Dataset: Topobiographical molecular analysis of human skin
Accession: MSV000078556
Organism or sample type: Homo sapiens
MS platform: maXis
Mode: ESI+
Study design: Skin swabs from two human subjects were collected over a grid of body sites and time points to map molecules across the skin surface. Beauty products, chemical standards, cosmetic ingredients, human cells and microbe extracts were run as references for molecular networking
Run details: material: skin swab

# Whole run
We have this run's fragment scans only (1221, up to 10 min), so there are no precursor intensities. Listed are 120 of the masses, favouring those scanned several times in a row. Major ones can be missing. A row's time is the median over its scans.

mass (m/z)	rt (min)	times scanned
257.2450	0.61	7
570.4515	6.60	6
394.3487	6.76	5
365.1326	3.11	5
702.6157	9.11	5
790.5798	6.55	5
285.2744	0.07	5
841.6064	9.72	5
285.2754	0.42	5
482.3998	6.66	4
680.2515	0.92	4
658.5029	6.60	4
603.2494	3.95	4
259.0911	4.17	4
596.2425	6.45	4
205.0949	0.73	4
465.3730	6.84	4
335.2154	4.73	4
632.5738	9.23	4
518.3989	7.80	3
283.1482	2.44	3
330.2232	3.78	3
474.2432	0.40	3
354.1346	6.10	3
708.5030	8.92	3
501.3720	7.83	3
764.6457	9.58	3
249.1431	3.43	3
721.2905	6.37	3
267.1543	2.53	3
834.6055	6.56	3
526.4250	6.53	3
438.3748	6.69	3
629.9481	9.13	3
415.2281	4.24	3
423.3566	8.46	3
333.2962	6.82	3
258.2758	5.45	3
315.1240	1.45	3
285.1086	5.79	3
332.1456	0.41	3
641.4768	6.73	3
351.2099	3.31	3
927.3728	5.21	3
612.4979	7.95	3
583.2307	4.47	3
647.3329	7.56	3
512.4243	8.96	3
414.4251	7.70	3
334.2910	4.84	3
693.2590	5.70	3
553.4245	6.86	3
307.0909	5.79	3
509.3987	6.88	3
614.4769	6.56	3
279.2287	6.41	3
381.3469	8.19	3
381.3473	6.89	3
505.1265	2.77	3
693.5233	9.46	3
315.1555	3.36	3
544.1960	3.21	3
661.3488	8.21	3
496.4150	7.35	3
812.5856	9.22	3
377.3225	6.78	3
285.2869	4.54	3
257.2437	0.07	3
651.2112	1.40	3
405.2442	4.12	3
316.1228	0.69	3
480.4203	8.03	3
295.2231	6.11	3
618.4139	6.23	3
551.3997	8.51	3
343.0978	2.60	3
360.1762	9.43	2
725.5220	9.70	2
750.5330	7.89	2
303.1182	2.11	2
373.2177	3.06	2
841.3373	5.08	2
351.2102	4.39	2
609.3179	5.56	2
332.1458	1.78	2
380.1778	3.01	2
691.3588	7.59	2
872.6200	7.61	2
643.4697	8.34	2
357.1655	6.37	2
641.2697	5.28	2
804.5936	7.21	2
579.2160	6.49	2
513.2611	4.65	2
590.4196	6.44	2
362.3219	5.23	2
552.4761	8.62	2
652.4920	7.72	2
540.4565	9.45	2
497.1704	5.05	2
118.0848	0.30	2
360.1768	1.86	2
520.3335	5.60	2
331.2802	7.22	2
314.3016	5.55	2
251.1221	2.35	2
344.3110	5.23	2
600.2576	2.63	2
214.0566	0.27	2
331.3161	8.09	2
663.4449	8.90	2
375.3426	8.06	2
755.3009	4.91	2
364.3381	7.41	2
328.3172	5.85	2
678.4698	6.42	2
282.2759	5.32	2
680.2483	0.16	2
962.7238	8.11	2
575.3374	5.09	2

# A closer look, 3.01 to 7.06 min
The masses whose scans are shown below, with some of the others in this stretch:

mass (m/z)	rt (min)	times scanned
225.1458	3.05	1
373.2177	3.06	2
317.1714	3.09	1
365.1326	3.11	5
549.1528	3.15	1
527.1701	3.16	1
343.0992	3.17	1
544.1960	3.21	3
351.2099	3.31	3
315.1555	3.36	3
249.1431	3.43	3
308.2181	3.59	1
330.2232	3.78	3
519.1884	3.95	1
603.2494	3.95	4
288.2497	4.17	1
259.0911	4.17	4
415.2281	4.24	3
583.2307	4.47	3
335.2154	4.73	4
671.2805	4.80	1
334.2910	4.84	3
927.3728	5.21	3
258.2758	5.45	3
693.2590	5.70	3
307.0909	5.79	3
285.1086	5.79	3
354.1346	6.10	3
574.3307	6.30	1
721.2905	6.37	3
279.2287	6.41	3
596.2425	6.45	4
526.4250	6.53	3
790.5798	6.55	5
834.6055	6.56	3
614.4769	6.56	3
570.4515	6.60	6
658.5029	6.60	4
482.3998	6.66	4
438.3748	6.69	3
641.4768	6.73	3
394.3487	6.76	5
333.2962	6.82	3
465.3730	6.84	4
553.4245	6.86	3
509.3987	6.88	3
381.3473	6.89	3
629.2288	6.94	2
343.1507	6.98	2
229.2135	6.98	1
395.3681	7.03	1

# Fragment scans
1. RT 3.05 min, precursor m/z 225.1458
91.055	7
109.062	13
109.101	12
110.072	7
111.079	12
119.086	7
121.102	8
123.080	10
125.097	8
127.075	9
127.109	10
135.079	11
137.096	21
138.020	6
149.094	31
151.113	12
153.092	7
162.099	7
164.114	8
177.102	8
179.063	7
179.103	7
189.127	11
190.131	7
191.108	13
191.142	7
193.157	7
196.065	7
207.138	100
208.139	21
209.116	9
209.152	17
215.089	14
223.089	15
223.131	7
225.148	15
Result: Ion formula probably C13H21O3+. This scan alone may not settle the call. Estimated probability 0.70.
Peak assignments:
- 91.055: C7H7+
- 109.062: C7H9O+
- 109.101: C8H13+
- 111.079: C7H11O+
- 119.086: C9H11+
- 121.102: C9H13+
- 123.080: C8H11O+
- 125.097: C8H13O+
- 127.075: C7H11O2+
- 135.079: C9H11O+
- 137.096: C9H13O+
- 149.094: C10H13O+
- 153.092: C9H13O2+
- 189.127: C13H17O+
- 207.138: C13H19O2+
- 209.116: C12H17O3+
- 225.148: precursor

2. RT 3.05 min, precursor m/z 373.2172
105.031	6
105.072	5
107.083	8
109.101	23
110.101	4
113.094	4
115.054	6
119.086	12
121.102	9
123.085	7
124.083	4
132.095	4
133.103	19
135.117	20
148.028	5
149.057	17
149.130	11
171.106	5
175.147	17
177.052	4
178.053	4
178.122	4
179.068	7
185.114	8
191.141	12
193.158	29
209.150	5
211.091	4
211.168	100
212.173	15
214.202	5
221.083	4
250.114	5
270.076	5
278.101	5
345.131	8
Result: Ion C19H33O7+, likely [M+H]+ of C19H32O7; structure open. Estimated probability 0.73.
Peak assignments:
- 105.031: C7H5O+
- 107.083: C8H11+
- 109.101: C8H13+
- 113.094: C7H13O+
- 115.054: C9H7+
- 119.086: C9H11+
- 121.102: C9H13+
- 135.117: C10H15+
- 149.057: C9H9O2+
- 149.130: C11H17+
- 175.147: C13H19+
- 177.052: C10H9O3+
- 179.068: C10H11O3+
- 191.141: C13H19O+
- 193.158: C13H21O+
- 209.150: C13H21O2+
- 211.168: C13H23O2+

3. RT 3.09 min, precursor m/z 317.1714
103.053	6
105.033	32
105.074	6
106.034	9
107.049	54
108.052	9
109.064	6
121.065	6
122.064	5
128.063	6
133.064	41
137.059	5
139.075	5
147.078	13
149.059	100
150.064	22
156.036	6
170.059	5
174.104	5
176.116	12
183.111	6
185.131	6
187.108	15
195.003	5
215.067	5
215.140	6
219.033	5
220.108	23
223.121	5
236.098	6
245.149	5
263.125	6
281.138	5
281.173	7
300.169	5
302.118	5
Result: Ion formula probably C19H25O4+. This scan alone may not settle the call. Estimated probability 0.83.
Peak assignments:
- 103.053: C8H7+
- 105.033: C7H5O+
- 107.049: C7H7O+
- 109.064: C7H9O+
- 121.065: C8H9O+
- 133.064: C9H9O+
- 137.059: C8H9O2+
- 139.075: C8H11O2+
- 147.078: C10H11O+
- 149.059: C9H9O2+
- 185.131: C14H17+
- 215.067: C13H11O3+
- 215.140: C15H19O+
- 263.125: C15H19O4+

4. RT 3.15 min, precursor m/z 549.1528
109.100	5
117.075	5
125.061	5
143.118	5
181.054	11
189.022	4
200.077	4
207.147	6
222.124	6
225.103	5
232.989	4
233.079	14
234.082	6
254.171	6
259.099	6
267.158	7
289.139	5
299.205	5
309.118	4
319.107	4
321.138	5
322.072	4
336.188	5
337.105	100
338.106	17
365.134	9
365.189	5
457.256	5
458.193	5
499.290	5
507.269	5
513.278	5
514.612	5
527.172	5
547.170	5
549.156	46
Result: Ion formula probably C24H30NaO13+. Another ion of the same compound would help confirm this. Estimated probability 0.59.
Peak assignments:
- 259.099: C8H19O9+
- 309.118: C12H21O9+
- 549.156: precursor

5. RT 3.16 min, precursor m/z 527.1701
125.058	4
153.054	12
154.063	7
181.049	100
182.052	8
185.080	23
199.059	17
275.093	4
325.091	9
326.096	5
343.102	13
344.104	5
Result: [M+H]+ of C24H30O13; a weak lead is COc1cc(C(=O)OCC2OC(Oc3cc(OC)c(OC)c(OC)c3)C(O)C(O)C2O)cc(OC)c1O or something close to it. Estimated probability 0.52. Likely class: Tannins.
Peak assignments:
- 125.058: C7H9O2+
- 153.054: C8H9O3+
- 181.049: C9H9O4+
- 185.080: C9H13O4+
- 199.059: C9H11O5+
- 325.091: C15H17O8+
- 343.102: C15H19O9+
Structure candidates for C24H30O13 [M+H]+, most likely first:
- COc1cc(C(=O)OCC2OC(Oc3cc(OC)c(OC)c(OC)c3)C(O)C(O)C2O)cc(OC)c1O 12%
- COc1cc(OC)c(OC2OC(COC(=O)c3cc(OC)c(O)c(OC)c3)C(O)C(O)C2O)c(OC)c1 (in silico) 4%
- other 84%

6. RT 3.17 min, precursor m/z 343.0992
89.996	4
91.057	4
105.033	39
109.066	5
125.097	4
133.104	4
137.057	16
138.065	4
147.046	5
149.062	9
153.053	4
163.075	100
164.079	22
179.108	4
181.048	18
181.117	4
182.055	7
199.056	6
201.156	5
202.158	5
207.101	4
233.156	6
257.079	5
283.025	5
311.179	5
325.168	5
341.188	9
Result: Ion C15H19O9+, likely [M+H-H2O]+ of C15H20O10; structure open. This scan alone may not settle the call. Estimated probability 0.83.
Peak assignments:
- 105.033: C7H5O+
- 125.097: C8H13O+
- 153.053: C8H9O3+
- 163.075: C10H11O2+
- 181.048: C9H9O4+
- 207.101: C12H15O3+
Structure candidates for C15H20O10 [M+H-H2O]+, most likely first:
- COc1cc(C(=O)OCC2OC(O)C(O)C(O)C2O)cc(OC)c1O 38%
- Benzoic acid + 1O, 2MeO, O-Hex, COc1cc(C(=O)OC2OC(CO)C(O)C(O)C2O)cc(OC)c1O 7%
- COc1cc(C(=O)OC2C(O)OC(CO)C(O)C2O)cc(OC)c1O 3%
- COc1cc(C(=O)OCC(O)C(O)C(O)C(O)C=O)cc(OC)c1O (in silico) 3%
- other 49%

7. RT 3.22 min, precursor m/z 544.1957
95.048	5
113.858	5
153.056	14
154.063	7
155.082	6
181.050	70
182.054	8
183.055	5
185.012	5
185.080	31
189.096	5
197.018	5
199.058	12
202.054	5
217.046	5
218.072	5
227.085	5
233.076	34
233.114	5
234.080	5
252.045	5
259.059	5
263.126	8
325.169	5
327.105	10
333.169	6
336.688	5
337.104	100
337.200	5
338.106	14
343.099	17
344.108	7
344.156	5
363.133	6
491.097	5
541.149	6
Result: Appears at about the same time as scan 5, and the two masses fit one molecule, C24H30O13, as [M+H]+ there and [M+NH4]+ here. That would make the ion C24H34NO13+.

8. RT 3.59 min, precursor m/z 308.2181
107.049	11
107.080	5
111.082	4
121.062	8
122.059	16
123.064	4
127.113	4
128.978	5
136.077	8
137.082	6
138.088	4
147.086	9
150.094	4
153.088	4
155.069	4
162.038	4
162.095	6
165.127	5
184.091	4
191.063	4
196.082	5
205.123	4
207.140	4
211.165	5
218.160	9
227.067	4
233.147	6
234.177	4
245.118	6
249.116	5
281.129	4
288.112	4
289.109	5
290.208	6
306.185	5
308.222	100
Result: Ion formula probably C18H30NO3+. This scan alone may not settle the call.

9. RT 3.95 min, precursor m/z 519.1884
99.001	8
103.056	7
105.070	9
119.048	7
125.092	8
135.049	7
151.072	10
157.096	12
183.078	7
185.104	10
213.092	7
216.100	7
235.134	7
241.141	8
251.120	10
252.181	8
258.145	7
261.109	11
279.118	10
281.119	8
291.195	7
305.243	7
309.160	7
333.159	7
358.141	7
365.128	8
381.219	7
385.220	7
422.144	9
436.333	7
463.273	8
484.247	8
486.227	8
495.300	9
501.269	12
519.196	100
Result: Ion formula probably C23H32N2NaO10+. Another ion of the same compound would help confirm this. Estimated probability 0.56.
Peak assignments:
- 105.070: C8H9+
- 125.092: C6H14NaO+
- 213.092: C14H13O2+
- 251.120: C9H19N2O6+
- 252.181: C11H26NO5+
- 281.119: C11H21O8+
- 519.196: precursor

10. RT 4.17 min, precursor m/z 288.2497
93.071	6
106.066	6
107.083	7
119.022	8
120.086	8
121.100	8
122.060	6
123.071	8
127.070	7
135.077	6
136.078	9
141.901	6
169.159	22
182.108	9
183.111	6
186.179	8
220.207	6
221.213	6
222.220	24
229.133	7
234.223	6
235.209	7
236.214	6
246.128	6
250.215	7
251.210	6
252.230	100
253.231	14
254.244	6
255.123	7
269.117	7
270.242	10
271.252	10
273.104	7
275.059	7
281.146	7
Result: Ion formula probably C16H34NO3+. This scan alone may not settle the call. Estimated probability 0.83.
Peak assignments:
- 106.066: C7H8N+
- 107.083: C8H11+
- 121.100: C9H13+
- 169.159: C11H21O+
- 220.207: C15H26N+
- 222.220: C15H28N+
- 252.230: C16H30NO+
- 270.242: C16H32NO2+

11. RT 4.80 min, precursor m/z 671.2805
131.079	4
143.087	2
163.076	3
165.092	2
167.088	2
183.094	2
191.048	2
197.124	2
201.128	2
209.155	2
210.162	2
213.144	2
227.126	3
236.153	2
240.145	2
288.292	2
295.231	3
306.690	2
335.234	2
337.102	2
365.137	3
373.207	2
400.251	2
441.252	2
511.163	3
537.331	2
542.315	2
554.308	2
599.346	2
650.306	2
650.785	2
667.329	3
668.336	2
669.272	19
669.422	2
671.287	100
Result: Ion formula probably C30H48NaO15+. Another ion of the same compound would help confirm this.

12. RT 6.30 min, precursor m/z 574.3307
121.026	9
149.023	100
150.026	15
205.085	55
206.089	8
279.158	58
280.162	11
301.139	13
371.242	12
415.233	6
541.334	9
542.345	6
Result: Ion formula probably C32H48NO8+. Another ion of the same compound would help confirm this. Estimated probability 0.73.
Peak assignments:
- 121.026: C7H5O2+
- 149.023: C8H5O3+
- 205.085: C12H13O3+
- 279.158: C16H23O4+
- 301.139: C18H21O4+
- 371.242: C20H35O6+

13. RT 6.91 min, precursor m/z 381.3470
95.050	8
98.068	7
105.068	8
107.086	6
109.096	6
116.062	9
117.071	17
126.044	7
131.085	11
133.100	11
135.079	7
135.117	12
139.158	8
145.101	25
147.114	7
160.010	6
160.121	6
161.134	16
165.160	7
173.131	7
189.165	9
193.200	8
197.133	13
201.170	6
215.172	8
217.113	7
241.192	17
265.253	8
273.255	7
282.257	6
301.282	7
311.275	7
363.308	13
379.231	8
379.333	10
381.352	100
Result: Ion formula probably C28H45+. This scan alone may not settle the call.

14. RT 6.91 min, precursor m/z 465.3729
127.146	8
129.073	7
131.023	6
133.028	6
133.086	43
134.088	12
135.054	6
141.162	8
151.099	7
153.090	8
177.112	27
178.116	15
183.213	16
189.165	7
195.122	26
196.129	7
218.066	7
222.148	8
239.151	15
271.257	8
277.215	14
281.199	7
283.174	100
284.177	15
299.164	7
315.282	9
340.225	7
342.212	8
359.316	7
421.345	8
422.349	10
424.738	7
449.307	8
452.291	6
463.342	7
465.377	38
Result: Ion formula probably C25H53O7+. This scan alone may not settle the call. Estimated probability 0.72.
Peak assignments:
- 127.146: C9H19+
- 141.162: C10H21+
- 153.090: C9H13O2+
- 189.165: C14H21+
- 195.122: C8H19O5+
- 283.174: C12H27O7+
- 359.316: C21H43O4+
- 421.345: C23H49O6+
- 465.377: precursor
Structure candidates for C25H52O7 [M+H]+, most likely first:
- CCCCCCCCCCCCCOCCOCCOCCOCCOCCOCCO 23%
- CCCCCCCCC(CCCC)OCCOCCOCCOCCOCCOCCO 6%
- CCCCCCCC(CCCCC)OCCOCCOCCOCCOCCOCCO 6%
- CC(C)CCCCCCCCCCOCCOCCOCCOCCOCCOCCO 3%
- CCCCCCC(CCCCC)COCCOCCOCCOCCOCCOCCO 3%
- other 59%

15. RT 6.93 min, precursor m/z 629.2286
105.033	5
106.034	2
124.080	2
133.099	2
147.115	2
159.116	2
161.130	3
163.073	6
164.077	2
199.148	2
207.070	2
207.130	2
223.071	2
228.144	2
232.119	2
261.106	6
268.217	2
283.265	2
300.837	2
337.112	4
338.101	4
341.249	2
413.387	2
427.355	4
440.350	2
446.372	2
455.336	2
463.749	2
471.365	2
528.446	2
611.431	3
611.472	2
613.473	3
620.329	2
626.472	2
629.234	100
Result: Ion formula probably C34H38NaO10+. Another ion of the same compound would help confirm this.

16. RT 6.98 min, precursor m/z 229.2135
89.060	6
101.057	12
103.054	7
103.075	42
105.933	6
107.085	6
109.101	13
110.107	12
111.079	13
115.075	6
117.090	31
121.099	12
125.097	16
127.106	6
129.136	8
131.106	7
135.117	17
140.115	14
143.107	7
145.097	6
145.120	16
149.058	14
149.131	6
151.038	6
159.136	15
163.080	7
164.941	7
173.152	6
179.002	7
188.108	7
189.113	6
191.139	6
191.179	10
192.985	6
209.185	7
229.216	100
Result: Ion C14H29O2+, likely [M+H]+ of C14H28O2; structure open. This scan alone may not settle the call. Estimated probability 0.85.
Peak assignments:
- 103.075: C5H11O2+
- 107.085: C8H11+
- 109.101: C8H13+
- 111.079: C7H11O+
- 115.075: C6H11O2+
- 117.090: C6H13O2+
- 121.099: C9H13+
- 125.097: C8H13O+
- 131.106: C7H15O2+
- 143.107: C8H15O2+
- 145.120: C8H17O2+
- 149.131: C11H17+
- 159.136: C9H19O2+
- 173.152: C10H21O2+
- 229.216: precursor

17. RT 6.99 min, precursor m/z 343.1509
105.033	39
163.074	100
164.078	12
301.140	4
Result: [M+H]+ of C20H22O5; probably Di(propylene glycol) dibenzoate, CC(COCC(C)OC(=O)c1ccccc1)OC(=O)c1ccccc1 or a near isomer. Estimated probability 0.81.
Peak assignments:
- 105.033: C7H5O+
- 163.074: C10H11O2+
- 301.140: C18H21O4+
Structure candidates for C20H22O5 [M+H]+, most likely first:
- Di(propylene glycol) dibenzoate, CC(COCC(C)OC(=O)c1ccccc1)OC(=O)c1ccccc1 30%
- 2-(2-benzoyloxypropoxy)propyl benzoate, CC(COC(=O)c1ccccc1)OCC(C)OC(=O)c1ccccc1 11%
- 3-(3-benzoyloxypropoxy)propyl benzoate, O=C(OCCCOCCCOC(=O)c1ccccc1)c1ccccc1 10%
- 2-(1-benzoyloxypropan-2-yloxy)propyl benzoate, CC(COC(=O)c1ccccc1)OC(C)COC(=O)c1ccccc1 9%
- other 40%

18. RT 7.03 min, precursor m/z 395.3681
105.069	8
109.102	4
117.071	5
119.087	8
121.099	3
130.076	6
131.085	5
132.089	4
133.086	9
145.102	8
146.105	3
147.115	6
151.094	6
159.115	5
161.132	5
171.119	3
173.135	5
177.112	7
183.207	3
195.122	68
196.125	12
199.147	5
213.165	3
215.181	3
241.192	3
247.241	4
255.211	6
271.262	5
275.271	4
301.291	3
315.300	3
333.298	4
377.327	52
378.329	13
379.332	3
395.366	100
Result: Ion formula probably C29H47+. This scan alone may not settle the call.

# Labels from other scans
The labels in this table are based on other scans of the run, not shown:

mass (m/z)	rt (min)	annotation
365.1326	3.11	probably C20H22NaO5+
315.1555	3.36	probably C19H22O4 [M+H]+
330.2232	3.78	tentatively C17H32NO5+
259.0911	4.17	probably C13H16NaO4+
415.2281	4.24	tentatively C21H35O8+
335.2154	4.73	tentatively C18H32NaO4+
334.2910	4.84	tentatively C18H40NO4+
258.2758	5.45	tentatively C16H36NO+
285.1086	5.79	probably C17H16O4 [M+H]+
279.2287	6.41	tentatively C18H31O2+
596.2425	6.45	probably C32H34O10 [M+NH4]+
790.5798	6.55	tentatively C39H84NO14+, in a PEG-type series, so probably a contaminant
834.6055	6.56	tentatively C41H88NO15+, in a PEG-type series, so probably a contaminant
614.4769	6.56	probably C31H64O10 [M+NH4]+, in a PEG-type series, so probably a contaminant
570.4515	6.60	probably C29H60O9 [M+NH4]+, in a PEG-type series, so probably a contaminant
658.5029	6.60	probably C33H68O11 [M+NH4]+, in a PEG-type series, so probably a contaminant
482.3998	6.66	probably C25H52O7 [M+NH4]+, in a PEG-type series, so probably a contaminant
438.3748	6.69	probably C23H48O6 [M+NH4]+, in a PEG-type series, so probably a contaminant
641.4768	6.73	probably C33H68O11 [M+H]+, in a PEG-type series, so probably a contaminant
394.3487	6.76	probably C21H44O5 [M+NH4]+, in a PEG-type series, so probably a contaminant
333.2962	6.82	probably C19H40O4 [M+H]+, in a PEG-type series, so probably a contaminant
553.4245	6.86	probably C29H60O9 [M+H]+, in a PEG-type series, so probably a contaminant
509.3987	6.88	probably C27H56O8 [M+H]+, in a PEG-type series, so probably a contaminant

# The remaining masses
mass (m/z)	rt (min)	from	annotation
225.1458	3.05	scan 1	tentatively C13H21O3+
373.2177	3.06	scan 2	probably C19H32O7 [M+H]+
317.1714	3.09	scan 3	tentatively C19H25O4+
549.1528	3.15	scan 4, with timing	probably [M+Na]+ of the molecule that gives 527.1701 (C24H30O13)
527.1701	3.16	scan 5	tentatively COc1cc(C(=O)OCC2OC(Oc3cc(OC)c(OC)c(OC)c3)C(O)C(O)C2O)cc(OC)c1O or an isomer, C24H30O13 [M+H]+
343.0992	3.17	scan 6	probably C15H20O10 [M+H-H2O]+
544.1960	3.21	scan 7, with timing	probably [M+NH4]+ of the molecule that gives 527.1701 (C24H30O13)
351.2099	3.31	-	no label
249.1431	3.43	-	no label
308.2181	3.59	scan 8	tentatively C18H30NO3+
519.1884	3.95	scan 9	tentatively C23H32N2NaO10+
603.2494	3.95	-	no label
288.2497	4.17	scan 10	tentatively C16H34NO3+
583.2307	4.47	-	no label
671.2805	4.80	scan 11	tentatively C30H48NaO15+
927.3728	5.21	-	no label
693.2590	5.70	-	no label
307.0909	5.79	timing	probably [M+Na]+ of the molecule that gives 285.1086 (C17H16O4)
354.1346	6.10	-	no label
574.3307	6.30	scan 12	tentatively C32H48NO8+
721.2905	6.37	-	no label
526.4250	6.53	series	probably a PEG-type polymer or detergent, in a series with steps of C2H4O
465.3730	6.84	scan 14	tentatively C25H53O7+, in a PEG-type series, so probably a contaminant
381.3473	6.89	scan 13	tentatively C28H45+
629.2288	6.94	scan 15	tentatively C34H38NaO10+
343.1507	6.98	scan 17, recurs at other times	likely Di(propylene glycol) dibenzoate or an isomer, C20H22O5 [M+H]+, usually a lab contaminant (perhaps background, or a peak's tail)
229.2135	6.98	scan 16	probably C14H28O2 [M+H]+
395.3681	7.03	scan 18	tentatively C29H47+

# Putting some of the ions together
- At 3.16 min, 3 masses probably come from one molecule, tentatively COc1cc(C(=O)OCC2OC(Oc3cc(OC)c(OC)c(OC)c3)C(O)C(O)C2O)cc(OC)c1O or an isomer (C24H30O13): 527.1701 [M+H]+, 549.1528 [M+Na]+ and 544.1960 [M+NH4]+.
- At 5.79 min, 2 masses probably come from one molecule, C17H16O4: 285.1086 [M+H]+ and 307.0909 [M+Na]+.